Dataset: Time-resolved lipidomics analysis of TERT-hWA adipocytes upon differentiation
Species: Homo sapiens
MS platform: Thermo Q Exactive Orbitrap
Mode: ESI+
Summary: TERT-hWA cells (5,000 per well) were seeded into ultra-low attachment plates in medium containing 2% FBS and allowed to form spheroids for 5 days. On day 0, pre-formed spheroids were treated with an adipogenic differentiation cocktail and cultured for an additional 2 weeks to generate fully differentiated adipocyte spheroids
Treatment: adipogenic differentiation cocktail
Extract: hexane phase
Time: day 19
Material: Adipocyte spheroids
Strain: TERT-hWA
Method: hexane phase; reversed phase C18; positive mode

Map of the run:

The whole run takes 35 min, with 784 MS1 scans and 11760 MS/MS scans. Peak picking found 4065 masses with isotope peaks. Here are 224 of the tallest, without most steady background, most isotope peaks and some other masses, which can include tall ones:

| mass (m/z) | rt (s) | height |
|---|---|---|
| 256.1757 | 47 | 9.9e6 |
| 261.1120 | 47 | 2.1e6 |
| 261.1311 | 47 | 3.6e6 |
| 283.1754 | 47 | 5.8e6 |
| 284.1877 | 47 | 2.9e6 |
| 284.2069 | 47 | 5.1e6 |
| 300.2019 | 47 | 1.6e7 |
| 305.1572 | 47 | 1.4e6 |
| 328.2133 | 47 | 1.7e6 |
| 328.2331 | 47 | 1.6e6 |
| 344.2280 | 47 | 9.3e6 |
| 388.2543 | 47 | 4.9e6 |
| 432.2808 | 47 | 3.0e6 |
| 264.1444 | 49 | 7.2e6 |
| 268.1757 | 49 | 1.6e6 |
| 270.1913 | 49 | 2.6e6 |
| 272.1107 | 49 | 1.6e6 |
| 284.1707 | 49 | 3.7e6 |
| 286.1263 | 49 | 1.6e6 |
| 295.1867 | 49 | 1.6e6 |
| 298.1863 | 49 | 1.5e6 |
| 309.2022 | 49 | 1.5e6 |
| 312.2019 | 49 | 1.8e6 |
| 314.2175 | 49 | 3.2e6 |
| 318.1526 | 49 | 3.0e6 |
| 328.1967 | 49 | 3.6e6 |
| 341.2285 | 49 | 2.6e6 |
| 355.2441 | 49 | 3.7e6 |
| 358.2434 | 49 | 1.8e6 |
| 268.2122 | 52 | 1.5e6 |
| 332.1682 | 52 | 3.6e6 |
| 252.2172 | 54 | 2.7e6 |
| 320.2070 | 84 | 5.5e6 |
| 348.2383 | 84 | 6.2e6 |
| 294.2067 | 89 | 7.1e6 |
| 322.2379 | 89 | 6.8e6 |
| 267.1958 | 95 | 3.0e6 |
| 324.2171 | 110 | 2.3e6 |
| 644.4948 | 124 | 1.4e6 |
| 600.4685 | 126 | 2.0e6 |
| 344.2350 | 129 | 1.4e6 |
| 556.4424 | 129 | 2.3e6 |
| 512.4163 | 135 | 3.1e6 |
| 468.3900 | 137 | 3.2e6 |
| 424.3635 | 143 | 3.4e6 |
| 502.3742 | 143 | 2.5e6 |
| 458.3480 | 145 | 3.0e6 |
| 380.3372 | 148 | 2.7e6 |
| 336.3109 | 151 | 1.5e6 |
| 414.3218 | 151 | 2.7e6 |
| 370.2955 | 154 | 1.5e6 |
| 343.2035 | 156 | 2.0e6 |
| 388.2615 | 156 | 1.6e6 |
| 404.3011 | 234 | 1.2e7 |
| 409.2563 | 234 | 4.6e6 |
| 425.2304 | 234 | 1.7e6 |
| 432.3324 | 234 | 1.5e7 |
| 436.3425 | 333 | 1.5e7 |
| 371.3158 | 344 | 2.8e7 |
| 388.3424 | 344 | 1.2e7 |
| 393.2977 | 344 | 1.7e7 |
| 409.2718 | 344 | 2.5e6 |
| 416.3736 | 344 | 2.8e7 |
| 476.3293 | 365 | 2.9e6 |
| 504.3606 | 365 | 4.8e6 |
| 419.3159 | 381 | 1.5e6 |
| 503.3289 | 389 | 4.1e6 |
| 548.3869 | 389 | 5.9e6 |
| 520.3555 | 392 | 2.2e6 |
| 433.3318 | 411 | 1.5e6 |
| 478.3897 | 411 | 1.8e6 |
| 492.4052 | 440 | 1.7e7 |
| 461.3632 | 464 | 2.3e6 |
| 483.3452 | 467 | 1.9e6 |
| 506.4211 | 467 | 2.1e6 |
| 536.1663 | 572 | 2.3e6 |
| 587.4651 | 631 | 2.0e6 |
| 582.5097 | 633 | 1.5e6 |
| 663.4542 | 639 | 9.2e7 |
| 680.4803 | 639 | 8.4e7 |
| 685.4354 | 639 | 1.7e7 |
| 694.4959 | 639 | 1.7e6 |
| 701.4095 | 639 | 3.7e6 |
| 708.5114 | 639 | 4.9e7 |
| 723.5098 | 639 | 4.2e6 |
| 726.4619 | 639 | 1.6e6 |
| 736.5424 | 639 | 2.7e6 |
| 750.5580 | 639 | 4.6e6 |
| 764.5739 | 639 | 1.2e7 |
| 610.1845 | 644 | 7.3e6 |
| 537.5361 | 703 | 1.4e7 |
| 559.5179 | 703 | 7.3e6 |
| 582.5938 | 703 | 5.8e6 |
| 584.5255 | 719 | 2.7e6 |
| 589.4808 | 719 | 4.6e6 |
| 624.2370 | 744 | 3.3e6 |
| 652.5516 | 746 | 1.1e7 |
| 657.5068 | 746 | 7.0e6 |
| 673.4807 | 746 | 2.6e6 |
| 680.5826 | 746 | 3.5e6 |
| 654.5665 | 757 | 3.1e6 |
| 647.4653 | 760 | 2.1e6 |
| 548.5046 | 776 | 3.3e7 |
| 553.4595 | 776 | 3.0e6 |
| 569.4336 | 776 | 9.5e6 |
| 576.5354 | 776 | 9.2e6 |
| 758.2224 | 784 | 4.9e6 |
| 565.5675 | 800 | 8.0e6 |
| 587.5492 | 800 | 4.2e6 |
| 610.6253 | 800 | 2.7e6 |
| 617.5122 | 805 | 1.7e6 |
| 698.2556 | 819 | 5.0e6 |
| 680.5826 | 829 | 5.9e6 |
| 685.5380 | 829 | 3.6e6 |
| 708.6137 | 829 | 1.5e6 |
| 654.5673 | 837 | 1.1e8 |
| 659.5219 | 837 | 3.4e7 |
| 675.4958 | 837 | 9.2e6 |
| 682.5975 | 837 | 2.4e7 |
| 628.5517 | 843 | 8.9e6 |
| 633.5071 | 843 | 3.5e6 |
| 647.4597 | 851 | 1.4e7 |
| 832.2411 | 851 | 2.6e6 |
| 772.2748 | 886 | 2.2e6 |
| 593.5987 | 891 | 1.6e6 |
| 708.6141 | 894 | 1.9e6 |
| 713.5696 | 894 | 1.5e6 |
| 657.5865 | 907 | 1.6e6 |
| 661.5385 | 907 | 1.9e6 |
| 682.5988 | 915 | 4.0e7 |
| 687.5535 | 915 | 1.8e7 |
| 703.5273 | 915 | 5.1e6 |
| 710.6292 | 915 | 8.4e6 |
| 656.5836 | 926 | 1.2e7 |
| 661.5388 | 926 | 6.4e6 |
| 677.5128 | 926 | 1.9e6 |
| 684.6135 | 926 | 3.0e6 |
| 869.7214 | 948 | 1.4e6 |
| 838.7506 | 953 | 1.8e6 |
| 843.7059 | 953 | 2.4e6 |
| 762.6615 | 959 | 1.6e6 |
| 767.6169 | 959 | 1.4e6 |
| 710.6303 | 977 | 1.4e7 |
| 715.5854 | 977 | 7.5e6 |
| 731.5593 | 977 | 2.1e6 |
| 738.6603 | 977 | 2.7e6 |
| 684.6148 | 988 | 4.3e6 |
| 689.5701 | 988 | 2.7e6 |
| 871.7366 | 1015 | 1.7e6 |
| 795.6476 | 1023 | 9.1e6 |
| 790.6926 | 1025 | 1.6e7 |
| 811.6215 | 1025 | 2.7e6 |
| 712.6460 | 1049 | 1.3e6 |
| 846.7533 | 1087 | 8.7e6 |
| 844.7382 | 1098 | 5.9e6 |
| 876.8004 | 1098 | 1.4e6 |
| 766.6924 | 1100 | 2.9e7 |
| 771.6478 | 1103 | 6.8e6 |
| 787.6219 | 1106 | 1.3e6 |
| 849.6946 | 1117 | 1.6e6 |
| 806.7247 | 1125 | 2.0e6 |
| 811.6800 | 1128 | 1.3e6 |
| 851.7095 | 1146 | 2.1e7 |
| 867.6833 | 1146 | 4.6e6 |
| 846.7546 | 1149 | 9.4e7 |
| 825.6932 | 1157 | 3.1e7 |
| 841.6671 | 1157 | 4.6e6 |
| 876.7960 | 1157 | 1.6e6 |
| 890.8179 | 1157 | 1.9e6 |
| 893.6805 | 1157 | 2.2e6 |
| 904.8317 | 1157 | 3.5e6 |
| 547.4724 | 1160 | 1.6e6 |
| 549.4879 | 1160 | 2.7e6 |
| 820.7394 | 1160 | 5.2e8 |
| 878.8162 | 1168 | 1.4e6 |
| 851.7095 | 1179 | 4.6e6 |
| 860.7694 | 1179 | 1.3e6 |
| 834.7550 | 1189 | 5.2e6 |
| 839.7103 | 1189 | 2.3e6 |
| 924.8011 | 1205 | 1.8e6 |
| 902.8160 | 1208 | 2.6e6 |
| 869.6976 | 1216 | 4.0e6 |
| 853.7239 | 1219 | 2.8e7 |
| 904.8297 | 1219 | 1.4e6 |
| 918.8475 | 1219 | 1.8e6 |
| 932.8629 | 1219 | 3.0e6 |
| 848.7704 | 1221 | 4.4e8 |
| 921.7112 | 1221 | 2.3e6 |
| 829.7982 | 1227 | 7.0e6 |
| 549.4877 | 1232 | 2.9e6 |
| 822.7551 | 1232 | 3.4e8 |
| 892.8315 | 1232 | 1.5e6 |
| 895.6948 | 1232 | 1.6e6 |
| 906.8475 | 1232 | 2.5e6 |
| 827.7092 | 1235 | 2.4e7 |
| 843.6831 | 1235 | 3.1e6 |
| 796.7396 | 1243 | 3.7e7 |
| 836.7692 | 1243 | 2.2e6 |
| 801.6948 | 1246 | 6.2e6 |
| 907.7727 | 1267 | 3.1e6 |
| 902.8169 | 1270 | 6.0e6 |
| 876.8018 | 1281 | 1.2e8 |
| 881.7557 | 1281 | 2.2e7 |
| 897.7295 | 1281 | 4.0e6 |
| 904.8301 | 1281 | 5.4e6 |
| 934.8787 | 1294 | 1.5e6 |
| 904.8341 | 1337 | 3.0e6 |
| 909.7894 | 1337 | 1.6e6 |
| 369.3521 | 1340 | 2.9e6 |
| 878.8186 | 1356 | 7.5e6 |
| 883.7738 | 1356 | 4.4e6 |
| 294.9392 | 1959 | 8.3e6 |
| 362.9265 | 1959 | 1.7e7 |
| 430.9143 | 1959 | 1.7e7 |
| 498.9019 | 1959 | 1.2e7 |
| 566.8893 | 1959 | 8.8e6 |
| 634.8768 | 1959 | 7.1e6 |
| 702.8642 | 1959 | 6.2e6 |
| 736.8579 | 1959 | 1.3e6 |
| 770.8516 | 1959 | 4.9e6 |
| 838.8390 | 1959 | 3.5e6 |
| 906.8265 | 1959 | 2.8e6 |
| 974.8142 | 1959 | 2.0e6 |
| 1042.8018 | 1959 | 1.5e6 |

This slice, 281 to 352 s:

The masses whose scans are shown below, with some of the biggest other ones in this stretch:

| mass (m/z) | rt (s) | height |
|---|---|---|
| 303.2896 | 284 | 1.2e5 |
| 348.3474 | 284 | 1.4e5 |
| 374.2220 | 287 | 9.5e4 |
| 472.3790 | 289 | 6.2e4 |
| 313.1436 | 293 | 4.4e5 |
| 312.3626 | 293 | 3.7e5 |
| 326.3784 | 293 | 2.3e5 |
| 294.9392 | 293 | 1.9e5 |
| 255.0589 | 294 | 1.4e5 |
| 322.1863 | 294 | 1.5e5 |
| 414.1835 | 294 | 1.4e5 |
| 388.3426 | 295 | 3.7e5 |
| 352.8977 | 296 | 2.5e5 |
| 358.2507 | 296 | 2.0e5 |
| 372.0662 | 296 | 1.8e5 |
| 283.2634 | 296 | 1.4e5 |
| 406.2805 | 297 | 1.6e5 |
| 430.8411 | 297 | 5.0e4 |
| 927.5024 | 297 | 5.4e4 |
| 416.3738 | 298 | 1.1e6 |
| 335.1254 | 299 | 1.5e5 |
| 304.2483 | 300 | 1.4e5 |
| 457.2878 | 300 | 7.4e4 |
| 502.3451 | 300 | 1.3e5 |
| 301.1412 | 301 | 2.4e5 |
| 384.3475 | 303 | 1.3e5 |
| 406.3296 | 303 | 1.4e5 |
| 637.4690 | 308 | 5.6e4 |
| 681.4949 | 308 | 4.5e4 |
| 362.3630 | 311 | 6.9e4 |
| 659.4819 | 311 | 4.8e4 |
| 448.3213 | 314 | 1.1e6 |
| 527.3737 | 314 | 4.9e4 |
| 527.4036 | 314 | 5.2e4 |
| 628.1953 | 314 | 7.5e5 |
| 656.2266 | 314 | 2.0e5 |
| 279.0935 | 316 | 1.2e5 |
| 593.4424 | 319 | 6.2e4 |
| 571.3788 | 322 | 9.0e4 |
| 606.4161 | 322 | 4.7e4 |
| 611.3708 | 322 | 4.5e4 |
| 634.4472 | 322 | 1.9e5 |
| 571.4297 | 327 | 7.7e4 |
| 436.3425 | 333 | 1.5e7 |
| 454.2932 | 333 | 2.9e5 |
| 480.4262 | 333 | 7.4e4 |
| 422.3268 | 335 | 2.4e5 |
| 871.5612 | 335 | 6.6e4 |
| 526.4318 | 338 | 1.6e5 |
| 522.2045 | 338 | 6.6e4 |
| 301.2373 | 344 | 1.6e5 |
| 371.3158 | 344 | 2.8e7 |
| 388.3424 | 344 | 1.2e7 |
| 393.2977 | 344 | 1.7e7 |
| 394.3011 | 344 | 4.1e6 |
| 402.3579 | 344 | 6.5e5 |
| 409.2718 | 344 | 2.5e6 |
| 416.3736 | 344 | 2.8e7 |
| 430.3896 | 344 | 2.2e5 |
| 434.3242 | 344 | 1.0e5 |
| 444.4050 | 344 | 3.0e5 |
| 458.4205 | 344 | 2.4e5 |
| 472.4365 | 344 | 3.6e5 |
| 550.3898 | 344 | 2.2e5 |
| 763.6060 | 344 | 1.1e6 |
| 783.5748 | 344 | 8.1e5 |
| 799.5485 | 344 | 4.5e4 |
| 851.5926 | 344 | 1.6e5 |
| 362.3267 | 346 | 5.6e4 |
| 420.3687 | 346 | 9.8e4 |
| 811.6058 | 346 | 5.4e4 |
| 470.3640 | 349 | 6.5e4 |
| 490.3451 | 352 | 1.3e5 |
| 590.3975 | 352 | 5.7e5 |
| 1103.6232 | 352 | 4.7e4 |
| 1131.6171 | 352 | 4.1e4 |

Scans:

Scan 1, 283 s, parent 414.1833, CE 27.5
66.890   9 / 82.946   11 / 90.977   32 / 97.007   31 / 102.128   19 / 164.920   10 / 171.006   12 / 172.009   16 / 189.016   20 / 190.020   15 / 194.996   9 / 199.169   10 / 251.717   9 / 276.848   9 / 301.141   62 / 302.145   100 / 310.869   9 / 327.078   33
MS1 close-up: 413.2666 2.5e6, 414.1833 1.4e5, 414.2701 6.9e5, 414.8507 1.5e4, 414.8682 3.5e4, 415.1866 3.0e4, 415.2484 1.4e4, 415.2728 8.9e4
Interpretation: Small ions: 102.128 C6H16N+. The spectrum may be mixed.

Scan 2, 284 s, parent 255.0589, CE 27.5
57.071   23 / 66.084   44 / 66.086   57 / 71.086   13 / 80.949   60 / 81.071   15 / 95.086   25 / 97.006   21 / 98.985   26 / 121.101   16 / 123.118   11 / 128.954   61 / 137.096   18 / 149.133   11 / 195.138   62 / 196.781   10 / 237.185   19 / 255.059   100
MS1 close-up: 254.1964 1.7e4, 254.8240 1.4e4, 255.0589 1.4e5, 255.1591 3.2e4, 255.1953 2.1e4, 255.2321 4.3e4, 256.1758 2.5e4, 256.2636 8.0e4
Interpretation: Unknown. The spectrum may be mixed.

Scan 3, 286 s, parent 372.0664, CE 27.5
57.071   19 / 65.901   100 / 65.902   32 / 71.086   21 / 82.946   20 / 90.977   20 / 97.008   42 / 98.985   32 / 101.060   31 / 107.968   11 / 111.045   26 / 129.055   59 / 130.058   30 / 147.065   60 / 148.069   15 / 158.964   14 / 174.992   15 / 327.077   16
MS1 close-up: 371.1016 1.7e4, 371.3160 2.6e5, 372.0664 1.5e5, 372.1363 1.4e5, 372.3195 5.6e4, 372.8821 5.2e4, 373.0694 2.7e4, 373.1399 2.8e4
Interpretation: Small ions: 129.055 C6H9O3+, 111.045 C6H7O2+, 101.060 C5H9O2+. The spectrum may be mixed.

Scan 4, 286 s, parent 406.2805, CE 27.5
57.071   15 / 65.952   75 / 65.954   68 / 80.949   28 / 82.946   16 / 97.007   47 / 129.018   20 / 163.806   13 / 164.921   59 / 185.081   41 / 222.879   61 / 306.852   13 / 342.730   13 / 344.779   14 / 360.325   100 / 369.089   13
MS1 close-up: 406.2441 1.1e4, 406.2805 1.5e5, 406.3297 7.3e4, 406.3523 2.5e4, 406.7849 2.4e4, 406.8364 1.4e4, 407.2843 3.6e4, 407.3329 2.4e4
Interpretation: Ion formula probably C20H40NO7+. The call may need more than this one scan. Some main peaks are unassigned, so the spectrum may be mixed.

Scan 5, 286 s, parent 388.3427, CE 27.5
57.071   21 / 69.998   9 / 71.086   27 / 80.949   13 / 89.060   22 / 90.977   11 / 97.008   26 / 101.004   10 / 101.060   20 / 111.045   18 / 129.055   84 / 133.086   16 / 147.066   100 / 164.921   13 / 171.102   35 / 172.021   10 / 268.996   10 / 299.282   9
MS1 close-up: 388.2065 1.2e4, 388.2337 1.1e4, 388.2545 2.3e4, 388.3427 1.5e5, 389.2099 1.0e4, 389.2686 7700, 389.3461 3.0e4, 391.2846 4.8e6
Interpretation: [M+NH4]+ of C22H42O4, probably Di(2-ethylhexyl) adipate, CCCCC(CC)COC(=O)CCCCC(=O)OCC(CC)CCCC. Estimated probability 0.88. Likely class: Fatty Acyls.
Assigned peaks: 57.071 C4H9+ from *CCCC; 71.086 C5H11+; 101.060 C5H9O2+; 111.045 C6H7O2+; 129.055 C6H9O3+; 147.066 C6H11O4+; 171.102 C9H15O3+
Structure candidates for C22H42O4 [M+NH4]+, most likely first: Di(2-ethylhexyl) adipate, CCCCC(CC)COC(=O)CCCCC(=O)OCC(CC)CCCC (0.88); other (0.12)

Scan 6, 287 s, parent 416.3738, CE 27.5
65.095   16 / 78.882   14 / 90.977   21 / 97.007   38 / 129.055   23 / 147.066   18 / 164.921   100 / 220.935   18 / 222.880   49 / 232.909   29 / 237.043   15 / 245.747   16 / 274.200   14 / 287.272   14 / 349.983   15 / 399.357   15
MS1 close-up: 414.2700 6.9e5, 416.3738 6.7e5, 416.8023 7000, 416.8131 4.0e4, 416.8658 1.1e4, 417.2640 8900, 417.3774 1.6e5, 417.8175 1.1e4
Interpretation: Ion formula probably C24H50NO4+. A better scan would help confirm this. Some main peaks are unassigned, so the spectrum may be mixed.

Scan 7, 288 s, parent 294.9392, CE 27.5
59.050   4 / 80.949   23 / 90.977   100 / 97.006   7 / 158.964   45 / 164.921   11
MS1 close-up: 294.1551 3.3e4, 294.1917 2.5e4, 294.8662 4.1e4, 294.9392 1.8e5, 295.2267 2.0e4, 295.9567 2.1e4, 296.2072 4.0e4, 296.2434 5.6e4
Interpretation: Reads as salt cluster ion. Estimated probability 0.80.

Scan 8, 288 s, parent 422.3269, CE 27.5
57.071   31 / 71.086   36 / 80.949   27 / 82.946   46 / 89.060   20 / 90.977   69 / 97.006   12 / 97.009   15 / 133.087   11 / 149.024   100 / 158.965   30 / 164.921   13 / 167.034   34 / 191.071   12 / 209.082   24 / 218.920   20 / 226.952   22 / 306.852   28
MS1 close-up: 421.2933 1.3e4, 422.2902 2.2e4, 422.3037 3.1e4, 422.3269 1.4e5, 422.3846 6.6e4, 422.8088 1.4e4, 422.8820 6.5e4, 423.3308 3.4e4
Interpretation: The ion is C25H44NO4+. Some main peaks are unassigned, so the spectrum may be mixed. The spectrum may be mixed.

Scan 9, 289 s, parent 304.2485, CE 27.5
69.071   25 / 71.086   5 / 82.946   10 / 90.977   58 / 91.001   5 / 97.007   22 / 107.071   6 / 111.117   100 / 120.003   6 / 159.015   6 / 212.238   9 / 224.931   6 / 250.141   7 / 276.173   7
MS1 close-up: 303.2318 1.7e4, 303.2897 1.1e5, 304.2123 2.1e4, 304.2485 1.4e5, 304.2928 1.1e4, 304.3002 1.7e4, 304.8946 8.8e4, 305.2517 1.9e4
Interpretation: [M+NH4]+ of C16H30O4; best candidate, uncertain: 2,2,4-Trimethyl-1,3-pentadienol diisobutyrate, CC(C)C(=O)OCC(C)(C)C(OC(=O)C(C)C)C(C)C. Estimated probability 0.60.
Assigned peaks: 69.071 C5H9+; 71.086 C5H11+; 107.071 C4H11O3+; 111.117 C8H15+; 212.238 C14H30N+ (C2H4O4 lost)
Structure candidates for C16H30O4 [M+NH4]+, most likely first: 2,2,4-Trimethyl-1,3-pentadienol diisobutyrate, CC(C)C(=O)OCC(C)(C)C(OC(=O)C(C)C)C(C)C (0.60); other (0.40)

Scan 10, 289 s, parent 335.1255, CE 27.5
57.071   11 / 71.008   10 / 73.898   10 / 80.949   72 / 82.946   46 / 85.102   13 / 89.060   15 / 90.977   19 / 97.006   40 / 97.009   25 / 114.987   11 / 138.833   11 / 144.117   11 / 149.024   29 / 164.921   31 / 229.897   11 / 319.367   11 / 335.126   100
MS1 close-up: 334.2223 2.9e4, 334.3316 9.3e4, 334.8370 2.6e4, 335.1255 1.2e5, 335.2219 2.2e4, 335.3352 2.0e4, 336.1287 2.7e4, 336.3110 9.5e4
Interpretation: The ion is C19H20NaO4+. This ion alone may not settle the call. Some main peaks are unassigned, so the spectrum may be mixed.

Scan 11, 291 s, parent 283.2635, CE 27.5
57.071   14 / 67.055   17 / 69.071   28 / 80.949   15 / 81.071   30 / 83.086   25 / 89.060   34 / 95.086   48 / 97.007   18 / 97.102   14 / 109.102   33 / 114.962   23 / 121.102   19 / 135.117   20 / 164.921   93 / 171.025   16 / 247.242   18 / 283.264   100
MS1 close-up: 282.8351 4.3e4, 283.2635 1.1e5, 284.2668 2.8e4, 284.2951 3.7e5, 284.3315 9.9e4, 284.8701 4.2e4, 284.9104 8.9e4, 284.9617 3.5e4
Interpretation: Ion C18H35O2+, likely [M+H]+ of C18H34O2; structure open. Estimated probability 0.74. The spectrum may be mixed.
Assigned peaks: 57.071 C4H9+; 67.055 C5H7+; 69.071 C5H9+; 81.071 C6H9+; 83.086 C6H11+; 95.086 C7H11+; 97.102 C7H13+; 109.102 C8H13+; 121.102 C9H13+; 135.117 C10H15+; 247.242 C18H31+ (2 H2O lost); 283.264 C18H35O2+ precursor

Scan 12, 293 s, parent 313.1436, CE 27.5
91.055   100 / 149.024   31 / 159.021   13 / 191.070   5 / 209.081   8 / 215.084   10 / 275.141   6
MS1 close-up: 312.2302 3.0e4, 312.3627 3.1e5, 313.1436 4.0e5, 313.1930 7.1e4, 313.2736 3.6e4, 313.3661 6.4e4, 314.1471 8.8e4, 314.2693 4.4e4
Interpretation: Likely Benzyl butyl phthalate, CCCCOC(=O)c1ccccc1C(=O)OCc1ccccc1 or a close isomer (C19H20O4, [M+H]+). Estimated probability 0.83.
Assigned peaks: 91.055 C7H7+; 149.024 C8H5O3+; 191.070 C11H11O3+; 209.081 C11H13O4+

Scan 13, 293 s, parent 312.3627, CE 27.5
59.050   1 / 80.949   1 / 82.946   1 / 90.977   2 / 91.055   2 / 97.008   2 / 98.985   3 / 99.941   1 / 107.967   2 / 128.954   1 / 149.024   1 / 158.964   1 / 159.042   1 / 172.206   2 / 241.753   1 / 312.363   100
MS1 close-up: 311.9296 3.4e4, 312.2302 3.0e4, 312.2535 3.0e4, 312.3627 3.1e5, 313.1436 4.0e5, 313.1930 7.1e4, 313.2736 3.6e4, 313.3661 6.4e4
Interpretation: Small ions: 172.206 C11H26N+, 91.055 C7H7+.

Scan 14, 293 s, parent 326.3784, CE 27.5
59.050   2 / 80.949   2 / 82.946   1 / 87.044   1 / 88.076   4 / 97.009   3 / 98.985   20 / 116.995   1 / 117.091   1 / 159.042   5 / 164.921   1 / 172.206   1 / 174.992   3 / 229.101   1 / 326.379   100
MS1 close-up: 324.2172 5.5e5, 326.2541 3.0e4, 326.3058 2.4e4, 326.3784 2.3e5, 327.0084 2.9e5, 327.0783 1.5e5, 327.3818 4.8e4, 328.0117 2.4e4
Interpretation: Small ions: 117.091 C6H13O2+, 88.076 C4H10NO+.

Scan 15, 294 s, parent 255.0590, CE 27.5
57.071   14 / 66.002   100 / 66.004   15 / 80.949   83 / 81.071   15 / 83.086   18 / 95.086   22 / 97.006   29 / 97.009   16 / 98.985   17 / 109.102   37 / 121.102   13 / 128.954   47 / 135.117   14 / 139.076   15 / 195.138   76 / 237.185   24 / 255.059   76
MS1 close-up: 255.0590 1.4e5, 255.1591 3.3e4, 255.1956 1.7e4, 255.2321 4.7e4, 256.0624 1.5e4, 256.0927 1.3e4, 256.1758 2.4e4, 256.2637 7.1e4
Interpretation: Not annotated.

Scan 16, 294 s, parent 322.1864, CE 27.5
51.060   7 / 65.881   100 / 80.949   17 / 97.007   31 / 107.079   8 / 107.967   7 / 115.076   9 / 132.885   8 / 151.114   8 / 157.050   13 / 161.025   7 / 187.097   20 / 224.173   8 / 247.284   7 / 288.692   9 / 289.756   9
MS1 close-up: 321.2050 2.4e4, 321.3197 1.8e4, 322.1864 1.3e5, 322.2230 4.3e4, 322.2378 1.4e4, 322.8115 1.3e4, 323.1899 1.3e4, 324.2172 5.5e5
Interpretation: Small ions: 115.076 C6H11O2+.

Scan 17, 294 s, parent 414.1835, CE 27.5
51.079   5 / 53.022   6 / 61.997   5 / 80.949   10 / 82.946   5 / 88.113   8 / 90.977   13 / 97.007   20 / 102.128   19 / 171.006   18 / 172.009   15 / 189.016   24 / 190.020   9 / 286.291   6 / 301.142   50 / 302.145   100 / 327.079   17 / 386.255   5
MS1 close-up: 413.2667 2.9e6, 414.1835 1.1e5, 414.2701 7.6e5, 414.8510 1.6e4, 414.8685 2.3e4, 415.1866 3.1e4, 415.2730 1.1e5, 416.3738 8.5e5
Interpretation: Small ions: 102.128 C6H16N+, 88.113 C5H14N+. The spectrum may be mixed.

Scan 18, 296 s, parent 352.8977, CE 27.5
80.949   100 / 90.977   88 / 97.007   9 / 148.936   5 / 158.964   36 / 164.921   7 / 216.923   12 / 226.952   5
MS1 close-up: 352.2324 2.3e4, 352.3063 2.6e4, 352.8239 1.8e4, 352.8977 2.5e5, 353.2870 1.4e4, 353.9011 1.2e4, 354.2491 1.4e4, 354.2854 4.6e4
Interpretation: Reads as inorganic or metal-containing ion. Estimated probability 0.80.

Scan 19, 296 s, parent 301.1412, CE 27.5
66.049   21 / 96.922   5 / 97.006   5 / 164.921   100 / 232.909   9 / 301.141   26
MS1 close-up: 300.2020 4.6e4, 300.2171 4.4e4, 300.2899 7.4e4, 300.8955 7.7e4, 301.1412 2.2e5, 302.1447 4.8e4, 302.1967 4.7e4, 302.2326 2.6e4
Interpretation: The ion is C16H22NaO4+. This ion alone may not settle the call. Some main peaks are unassigned, so the spectrum may be mixed.

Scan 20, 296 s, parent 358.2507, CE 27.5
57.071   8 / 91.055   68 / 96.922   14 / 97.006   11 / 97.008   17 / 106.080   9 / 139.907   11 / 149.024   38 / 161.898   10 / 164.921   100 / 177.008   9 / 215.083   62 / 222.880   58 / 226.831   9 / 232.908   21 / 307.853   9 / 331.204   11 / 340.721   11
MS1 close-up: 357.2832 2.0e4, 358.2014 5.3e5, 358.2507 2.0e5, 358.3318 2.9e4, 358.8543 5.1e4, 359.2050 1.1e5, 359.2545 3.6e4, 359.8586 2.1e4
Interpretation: Small ions: 149.024 C8H5O3+, 91.055 C7H7+. The spectrum may be mixed.

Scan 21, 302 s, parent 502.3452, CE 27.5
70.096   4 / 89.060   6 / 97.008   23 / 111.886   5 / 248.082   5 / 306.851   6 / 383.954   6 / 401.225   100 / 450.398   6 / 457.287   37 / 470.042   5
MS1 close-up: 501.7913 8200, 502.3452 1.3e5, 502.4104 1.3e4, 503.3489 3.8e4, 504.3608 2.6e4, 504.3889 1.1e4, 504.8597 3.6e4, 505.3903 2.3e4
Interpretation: Formula candidates: C30H49NO3P+, score 0.28. Mass differences fit C2H7N to 457.287. Small ions: 89.060 C4H9O2+.

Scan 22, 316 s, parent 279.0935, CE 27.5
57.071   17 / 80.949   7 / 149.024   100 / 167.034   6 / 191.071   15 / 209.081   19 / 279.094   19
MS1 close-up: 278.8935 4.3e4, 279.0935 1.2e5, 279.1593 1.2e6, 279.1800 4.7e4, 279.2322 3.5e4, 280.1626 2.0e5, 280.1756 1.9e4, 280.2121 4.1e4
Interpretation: Ion formula probably C18H16OP+. The call may need more than this one scan. Some main peaks are unassigned, so the spectrum may be mixed. The spectrum may be mixed.

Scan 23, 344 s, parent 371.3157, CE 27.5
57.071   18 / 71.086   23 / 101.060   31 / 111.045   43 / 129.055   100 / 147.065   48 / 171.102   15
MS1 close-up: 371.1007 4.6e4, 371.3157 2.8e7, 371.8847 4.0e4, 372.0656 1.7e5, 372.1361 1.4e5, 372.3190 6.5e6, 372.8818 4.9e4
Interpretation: [M+H]+, C22H42O4, CCCCC(CC)COC(=O)CCCCC(=O)OCC(CC)CCCC, Di(2-ethylhexyl) adipate [level 2].
Assigned peaks: 57.071 C4H9+ from *CCCC; 71.086 C5H11+; 101.060 C5H9O2+; 111.045 C6H7O2+; 129.055 C6H9O3+; 147.065 C6H11O4+

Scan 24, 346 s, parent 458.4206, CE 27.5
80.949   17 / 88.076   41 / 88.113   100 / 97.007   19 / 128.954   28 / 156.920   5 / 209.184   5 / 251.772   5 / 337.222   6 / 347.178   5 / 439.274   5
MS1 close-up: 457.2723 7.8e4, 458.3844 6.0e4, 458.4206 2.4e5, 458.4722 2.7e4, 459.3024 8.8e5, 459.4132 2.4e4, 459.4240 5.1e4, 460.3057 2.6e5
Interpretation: Formula candidates: C27H56NO4+, score 0.57. Assuming C27H56NO4+: assigned product ions: 88.113 C5H14N+, 88.076 C4H10NO+.

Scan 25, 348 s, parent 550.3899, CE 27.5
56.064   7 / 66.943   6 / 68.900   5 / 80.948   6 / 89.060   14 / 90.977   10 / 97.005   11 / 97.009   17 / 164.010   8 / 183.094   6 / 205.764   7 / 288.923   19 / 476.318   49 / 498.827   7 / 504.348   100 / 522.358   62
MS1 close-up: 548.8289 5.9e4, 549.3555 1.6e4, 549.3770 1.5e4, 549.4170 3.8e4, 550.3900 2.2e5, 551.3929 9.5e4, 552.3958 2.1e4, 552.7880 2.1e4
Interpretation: Mass differences fit C2H6O to 504.348. Small ions: 89.060 C4H9O2+.

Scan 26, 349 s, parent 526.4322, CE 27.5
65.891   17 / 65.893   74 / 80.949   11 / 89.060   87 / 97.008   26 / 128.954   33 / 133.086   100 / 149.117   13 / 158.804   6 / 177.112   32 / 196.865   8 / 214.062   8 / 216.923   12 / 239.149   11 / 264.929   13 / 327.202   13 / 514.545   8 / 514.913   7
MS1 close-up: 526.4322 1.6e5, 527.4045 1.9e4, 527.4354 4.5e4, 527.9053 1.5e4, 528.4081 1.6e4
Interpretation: Ion formula probably C27H60NO8+. The call may need more than this one scan. Estimated probability 0.69.
Assigned peaks: 149.117 C7H17O3+; 239.149 C10H23O6+; 327.202 C14H31O8+
Structure candidates for C27H56O8 [M+NH4]+, most likely first: CCCCCCCCCCCCCOCCOCCOCCOCCOCCOCCOCCO (0.28); CC(C)CCCCCCCCCCOCCOCCOCCOCCOCCOCCOCCO (0.03); other (0.69)

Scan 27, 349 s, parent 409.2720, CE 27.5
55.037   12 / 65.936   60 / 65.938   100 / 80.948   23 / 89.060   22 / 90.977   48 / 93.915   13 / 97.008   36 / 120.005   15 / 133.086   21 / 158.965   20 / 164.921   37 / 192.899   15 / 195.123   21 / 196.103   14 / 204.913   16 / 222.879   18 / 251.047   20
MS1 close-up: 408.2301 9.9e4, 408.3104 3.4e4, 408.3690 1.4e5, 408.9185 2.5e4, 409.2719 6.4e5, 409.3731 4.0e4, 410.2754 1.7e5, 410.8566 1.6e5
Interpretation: Comes out with scan 23, and the two masses fit one molecule, C22H42O4, as [M+H]+ there and [M+K]+ here. So this ion is probably C22H42KO4+.

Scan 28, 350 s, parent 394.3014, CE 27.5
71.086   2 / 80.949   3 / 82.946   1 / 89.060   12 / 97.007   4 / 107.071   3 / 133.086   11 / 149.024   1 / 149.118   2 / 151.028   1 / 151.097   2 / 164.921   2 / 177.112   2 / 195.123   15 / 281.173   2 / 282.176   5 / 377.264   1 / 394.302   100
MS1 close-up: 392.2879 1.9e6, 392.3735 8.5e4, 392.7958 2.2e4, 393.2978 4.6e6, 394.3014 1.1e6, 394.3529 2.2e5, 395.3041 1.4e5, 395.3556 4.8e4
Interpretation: The ion is C22H42NaO4+. The selected precursor is its M+1 isotope peak. Estimated probability 0.98.

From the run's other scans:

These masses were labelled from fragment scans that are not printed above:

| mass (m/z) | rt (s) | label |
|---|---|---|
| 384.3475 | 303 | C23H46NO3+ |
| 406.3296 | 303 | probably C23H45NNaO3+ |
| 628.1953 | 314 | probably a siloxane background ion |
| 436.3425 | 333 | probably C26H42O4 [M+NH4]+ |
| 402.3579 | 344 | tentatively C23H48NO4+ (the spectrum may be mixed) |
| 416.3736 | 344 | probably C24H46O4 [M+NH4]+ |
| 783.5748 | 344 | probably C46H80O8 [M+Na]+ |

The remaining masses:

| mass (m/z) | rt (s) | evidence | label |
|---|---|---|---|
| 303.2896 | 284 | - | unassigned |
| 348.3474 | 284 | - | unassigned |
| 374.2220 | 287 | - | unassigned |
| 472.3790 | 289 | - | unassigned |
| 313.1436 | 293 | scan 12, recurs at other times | likely Benzyl butyl phthalate or an isomer, C19H20O4 [M+H]+, usually a lab contaminant (perhaps background, or a peak's tail) |
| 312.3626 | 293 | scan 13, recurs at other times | unassigned (perhaps background, or a peak's tail) |
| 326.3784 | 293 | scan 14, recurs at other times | unassigned (perhaps background, or a peak's tail) |
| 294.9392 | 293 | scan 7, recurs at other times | probably a salt cluster ion (perhaps background, or a peak's tail) |
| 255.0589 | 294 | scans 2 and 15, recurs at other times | unassigned (perhaps background, or a peak's tail) |
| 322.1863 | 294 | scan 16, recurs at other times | unassigned (perhaps background, or a peak's tail) |
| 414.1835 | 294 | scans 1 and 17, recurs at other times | unassigned (perhaps background, or a peak's tail) |
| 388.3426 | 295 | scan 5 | likely Di(2-ethylhexyl) adipate, C22H42O4 [M+NH4]+, usually a lab contaminant |
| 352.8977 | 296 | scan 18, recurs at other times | probably an inorganic or metal-containing ion (perhaps background, or a peak's tail) |
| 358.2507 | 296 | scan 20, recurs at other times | unassigned (perhaps background, or a peak's tail) |
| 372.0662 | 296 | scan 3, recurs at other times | unassigned (perhaps background, or a peak's tail) |
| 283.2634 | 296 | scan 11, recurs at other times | probably C18H34O2 [M+H]+ (the spectrum may be mixed) (perhaps background, or a peak's tail) |
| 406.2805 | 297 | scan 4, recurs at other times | tentatively C20H40NO7+ (the spectrum may be mixed) (perhaps background, or a peak's tail) |
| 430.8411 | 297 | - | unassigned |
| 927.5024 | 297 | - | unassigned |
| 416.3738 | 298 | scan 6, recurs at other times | tentatively C24H50NO4+ (the spectrum may be mixed) (perhaps background, or a peak's tail) |
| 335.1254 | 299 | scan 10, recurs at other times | probably C19H20NaO4+ (the spectrum may be mixed) (perhaps background, or a peak's tail) |
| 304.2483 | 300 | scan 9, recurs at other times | tentatively 2,2,4-Trimethyl-1,3-pentadienol diisobutyrate, C16H30O4 [M+NH4]+, usually a lab contaminant (perhaps background, or a peak's tail) |
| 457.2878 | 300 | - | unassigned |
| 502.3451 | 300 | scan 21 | unassigned |
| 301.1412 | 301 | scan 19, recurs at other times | probably C16H22NaO4+ (the spectrum may be mixed) (perhaps background, or a peak's tail) |
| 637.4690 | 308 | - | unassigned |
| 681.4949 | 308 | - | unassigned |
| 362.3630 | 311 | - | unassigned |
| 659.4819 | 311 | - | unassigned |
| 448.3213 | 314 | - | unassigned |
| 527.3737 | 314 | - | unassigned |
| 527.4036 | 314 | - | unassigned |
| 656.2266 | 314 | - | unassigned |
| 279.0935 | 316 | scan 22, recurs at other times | tentatively C18H16OP+ (the spectrum may be mixed) (perhaps background, or a peak's tail) |
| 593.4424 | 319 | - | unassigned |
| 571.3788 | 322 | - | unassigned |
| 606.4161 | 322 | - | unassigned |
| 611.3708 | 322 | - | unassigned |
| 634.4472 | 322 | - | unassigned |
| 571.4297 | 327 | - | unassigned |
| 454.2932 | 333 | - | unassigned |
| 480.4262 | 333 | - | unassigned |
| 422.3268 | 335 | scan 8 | probably C25H44NO4+ (the spectrum may be mixed) |
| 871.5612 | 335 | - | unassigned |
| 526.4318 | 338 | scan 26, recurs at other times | tentatively C27H60NO8+ (perhaps background, or a peak's tail) |
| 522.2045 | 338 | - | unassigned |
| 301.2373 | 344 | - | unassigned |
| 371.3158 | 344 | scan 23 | putatively Di(2-ethylhexyl) adipate, C22H42O4 [M+H]+, usually a lab contaminant |
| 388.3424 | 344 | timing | probably [M+NH4]+ of the molecule that gives 371.3158 (putatively Di(2-ethylhexyl) adipate), usually a lab contaminant |
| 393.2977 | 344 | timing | probably [M+Na]+ of the molecule that gives 371.3158 (putatively Di(2-ethylhexyl) adipate), usually a lab contaminant |
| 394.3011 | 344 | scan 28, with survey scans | probably an isotope peak of 393.2977 |
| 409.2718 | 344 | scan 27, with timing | probably [M+K]+ of the molecule that gives 371.3158 (putatively Di(2-ethylhexyl) adipate), usually a lab contaminant |
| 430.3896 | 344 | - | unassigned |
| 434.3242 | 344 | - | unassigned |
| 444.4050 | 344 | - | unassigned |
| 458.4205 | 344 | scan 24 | unassigned |
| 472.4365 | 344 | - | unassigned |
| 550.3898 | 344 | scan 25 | unassigned |
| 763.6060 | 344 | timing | probably [2M+Na]+ of the molecule that gives 371.3158 (putatively Di(2-ethylhexyl) adipate), usually a lab contaminant |
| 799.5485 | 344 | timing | probably [M+K]+ of the molecule that gives 783.5748 (C46H80O8) |
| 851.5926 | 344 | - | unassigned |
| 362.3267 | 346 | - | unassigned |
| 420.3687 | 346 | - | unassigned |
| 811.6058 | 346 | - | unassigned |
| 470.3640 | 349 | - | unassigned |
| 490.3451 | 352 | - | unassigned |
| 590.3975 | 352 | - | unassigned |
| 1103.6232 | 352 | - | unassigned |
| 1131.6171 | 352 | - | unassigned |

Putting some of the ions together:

- At 344 s, 5 masses probably come from one molecule, putatively Di(2-ethylhexyl) adipate (C22H42O4), usually a lab contaminant: 371.3158 [M+H]+, 393.2977 [M+Na]+, 388.3424 [M+NH4]+, 409.2718 [M+K]+ and 763.6060 [2M+Na]+.
- At 344 s, 2 masses probably come from one molecule, C46H80O8: 783.5748 [M+Na]+ and 799.5485 [M+K]+.